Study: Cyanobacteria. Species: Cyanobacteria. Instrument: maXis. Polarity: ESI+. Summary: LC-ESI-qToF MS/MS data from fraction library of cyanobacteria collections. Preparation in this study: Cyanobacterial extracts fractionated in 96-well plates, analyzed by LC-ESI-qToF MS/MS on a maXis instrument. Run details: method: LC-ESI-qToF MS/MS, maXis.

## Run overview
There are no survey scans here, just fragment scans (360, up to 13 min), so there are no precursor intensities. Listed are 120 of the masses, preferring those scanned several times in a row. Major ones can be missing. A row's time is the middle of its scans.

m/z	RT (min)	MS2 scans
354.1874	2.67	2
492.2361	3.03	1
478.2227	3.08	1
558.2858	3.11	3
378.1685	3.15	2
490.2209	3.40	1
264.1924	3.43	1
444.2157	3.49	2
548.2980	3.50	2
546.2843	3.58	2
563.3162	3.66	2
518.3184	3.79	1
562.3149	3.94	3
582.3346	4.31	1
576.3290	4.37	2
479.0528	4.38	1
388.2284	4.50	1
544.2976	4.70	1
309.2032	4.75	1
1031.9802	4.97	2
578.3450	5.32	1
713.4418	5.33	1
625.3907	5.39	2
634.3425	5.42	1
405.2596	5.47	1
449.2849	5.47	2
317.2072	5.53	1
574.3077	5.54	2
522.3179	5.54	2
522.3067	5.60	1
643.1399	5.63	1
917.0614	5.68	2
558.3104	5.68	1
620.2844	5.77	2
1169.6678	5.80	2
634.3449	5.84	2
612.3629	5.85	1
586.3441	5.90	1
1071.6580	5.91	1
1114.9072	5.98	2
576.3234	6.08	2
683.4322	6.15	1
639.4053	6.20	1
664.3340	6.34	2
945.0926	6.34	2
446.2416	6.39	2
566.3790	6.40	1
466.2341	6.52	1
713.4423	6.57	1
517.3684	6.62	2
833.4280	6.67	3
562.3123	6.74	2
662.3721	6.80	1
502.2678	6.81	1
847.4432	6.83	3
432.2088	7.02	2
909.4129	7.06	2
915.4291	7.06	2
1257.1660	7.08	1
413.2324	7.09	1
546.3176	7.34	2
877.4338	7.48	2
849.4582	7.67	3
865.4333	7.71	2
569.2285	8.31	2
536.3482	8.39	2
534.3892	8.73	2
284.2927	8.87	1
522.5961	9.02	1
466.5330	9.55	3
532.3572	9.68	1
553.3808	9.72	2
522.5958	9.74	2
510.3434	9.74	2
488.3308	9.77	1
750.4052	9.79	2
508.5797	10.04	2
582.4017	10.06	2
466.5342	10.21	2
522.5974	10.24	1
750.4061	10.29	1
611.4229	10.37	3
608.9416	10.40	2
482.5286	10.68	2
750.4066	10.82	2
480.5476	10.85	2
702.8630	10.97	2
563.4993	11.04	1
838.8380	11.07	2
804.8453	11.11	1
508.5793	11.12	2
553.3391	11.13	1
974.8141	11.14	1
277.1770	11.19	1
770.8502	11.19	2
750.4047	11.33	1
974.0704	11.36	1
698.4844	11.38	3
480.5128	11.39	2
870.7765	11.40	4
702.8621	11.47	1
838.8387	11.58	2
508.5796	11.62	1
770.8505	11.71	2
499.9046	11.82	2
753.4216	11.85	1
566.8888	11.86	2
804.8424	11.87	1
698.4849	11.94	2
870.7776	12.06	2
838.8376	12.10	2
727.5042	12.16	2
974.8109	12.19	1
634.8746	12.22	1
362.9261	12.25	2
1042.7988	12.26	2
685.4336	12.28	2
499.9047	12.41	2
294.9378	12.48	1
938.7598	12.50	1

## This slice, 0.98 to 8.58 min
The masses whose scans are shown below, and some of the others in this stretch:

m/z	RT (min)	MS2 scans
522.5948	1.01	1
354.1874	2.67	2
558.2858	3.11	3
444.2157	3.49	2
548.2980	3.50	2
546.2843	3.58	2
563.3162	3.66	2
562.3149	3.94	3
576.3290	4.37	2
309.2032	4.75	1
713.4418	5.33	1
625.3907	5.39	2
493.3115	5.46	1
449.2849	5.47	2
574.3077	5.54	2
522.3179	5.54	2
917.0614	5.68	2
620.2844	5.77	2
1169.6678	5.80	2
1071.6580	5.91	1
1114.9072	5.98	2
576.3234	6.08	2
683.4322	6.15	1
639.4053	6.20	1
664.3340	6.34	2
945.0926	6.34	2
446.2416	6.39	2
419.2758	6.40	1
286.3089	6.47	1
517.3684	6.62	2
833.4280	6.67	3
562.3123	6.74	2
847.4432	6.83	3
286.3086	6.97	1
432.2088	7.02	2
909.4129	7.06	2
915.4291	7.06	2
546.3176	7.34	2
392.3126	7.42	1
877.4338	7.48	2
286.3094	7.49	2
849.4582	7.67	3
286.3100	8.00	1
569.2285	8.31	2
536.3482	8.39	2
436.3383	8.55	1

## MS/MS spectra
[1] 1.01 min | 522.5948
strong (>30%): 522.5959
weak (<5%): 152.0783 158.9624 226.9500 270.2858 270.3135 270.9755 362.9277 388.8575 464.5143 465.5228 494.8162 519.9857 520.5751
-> Best ion formula, uncertain: C36H76N+.

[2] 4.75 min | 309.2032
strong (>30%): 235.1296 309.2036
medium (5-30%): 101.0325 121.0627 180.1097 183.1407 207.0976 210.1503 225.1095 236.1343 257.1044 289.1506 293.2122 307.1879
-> Ion C16H30NaO4+, likely [M+Na]+ of C16H30O4; structure open. This scan alone may not settle the call. Confidence 0.81.

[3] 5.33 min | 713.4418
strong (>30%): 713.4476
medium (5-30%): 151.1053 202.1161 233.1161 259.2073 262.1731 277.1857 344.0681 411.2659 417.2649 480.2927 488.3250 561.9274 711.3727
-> Best ion formula, uncertain: C36H66NaO12+. This ion alone may not settle the call.

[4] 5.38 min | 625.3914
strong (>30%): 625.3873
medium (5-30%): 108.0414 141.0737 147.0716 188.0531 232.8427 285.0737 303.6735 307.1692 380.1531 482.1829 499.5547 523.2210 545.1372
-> Best ion formula, uncertain: C32H58NaO10+. This ion alone may not settle the call.

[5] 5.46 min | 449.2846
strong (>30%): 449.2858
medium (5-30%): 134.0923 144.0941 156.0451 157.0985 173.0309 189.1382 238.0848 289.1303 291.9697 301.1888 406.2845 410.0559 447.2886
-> Best ion formula, uncertain: C24H42NaO6+. This ion alone may not settle the call.

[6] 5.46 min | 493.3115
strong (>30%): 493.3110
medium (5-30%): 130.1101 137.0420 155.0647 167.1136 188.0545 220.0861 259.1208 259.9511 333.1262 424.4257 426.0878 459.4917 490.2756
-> Best ion formula, uncertain: C26H46NaO7+. This ion alone may not settle the call.

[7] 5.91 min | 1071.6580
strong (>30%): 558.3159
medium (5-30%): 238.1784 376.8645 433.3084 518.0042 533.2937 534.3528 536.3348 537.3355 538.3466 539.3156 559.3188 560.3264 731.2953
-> Best ion formula, uncertain: C56H91N6O14+. This ion alone may not settle the call. Much of the strong signal is not assigned to this ion.

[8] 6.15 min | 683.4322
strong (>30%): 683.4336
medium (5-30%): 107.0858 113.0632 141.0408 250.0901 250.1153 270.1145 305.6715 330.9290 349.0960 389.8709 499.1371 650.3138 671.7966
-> Best ion formula, uncertain: C35H64NaO11+. This ion alone may not settle the call.

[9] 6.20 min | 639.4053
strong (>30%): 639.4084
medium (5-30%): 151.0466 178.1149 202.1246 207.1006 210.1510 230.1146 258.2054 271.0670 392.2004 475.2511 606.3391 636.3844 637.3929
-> Best ion formula, uncertain: C33H60NaO10+. This ion alone may not settle the call.

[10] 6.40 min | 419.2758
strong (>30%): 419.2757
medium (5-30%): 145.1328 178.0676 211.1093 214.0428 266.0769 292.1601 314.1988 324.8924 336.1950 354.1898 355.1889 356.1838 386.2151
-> Best ion formula, uncertain: C23H40NaO5+. This ion alone may not settle the call.

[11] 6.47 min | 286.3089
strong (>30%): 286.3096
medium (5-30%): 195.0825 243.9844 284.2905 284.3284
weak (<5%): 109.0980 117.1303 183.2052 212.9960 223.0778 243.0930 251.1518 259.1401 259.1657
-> Best ion formula, uncertain: C18H40NO+. This scan alone may not settle the call.

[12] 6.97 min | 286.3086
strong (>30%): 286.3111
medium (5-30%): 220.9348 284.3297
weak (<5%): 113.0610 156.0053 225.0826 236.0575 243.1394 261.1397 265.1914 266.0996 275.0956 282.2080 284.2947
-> Best ion formula, uncertain: C18H40NO+. This scan alone may not settle the call.

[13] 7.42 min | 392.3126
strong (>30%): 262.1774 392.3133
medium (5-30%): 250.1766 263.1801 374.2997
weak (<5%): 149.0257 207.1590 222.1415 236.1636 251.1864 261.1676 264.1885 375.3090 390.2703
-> Best ion formula, uncertain: C24H42NO3+. This scan alone may not settle the call. Confidence 0.78.

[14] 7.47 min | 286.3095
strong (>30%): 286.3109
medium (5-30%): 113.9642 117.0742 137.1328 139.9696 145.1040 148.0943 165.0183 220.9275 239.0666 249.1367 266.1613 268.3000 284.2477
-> Mass differences fit H2O to 268.3000. Best ion formula, uncertain: C18H40NO+. This scan alone may not settle the call.

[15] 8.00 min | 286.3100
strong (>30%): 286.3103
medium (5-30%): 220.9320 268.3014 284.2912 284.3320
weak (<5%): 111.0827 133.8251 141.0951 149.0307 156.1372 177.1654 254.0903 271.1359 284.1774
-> Best ion formula, uncertain: C18H40NO+. This scan alone may not settle the call.

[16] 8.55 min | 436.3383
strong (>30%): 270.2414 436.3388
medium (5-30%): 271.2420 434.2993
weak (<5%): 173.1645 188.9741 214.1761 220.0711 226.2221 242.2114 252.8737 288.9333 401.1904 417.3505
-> Best ion formula, uncertain: C24H47NNaO4+. This ion alone may not settle the call. Confidence 0.83.

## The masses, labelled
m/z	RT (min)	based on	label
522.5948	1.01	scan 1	tentatively C36H76N+
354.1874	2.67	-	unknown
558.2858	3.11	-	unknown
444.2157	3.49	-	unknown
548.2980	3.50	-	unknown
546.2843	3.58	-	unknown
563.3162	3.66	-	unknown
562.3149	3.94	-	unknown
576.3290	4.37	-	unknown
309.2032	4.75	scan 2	probably C16H30O4 [M+Na]+
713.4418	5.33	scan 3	tentatively C36H66NaO12+
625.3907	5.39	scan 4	tentatively C32H58NaO10+
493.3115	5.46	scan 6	tentatively C26H46NaO7+
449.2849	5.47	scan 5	tentatively C24H42NaO6+
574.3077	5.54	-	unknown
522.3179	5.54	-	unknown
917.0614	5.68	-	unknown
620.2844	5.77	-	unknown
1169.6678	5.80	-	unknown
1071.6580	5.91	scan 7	tentatively C56H91N6O14+ (the spectrum may be mixed)
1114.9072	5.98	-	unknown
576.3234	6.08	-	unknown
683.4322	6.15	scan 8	tentatively C35H64NaO11+
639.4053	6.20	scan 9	tentatively C33H60NaO10+
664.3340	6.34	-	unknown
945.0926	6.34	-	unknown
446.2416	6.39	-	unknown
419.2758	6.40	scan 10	tentatively C23H40NaO5+
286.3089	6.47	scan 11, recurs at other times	tentatively C18H40NO+ (perhaps background, or a peak's tail)
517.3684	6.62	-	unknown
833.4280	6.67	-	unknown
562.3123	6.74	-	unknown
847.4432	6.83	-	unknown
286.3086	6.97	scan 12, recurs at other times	tentatively C18H40NO+ (perhaps background, or a peak's tail)
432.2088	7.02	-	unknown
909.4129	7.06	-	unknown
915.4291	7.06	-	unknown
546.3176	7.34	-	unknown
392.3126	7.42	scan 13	tentatively C24H42NO3+
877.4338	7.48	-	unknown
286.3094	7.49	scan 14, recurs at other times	tentatively C18H40NO+ (perhaps background, or a peak's tail)
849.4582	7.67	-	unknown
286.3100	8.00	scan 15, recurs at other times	tentatively C18H40NO+ (perhaps background, or a peak's tail)
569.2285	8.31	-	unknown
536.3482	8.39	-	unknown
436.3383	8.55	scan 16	tentatively C24H47NNaO4+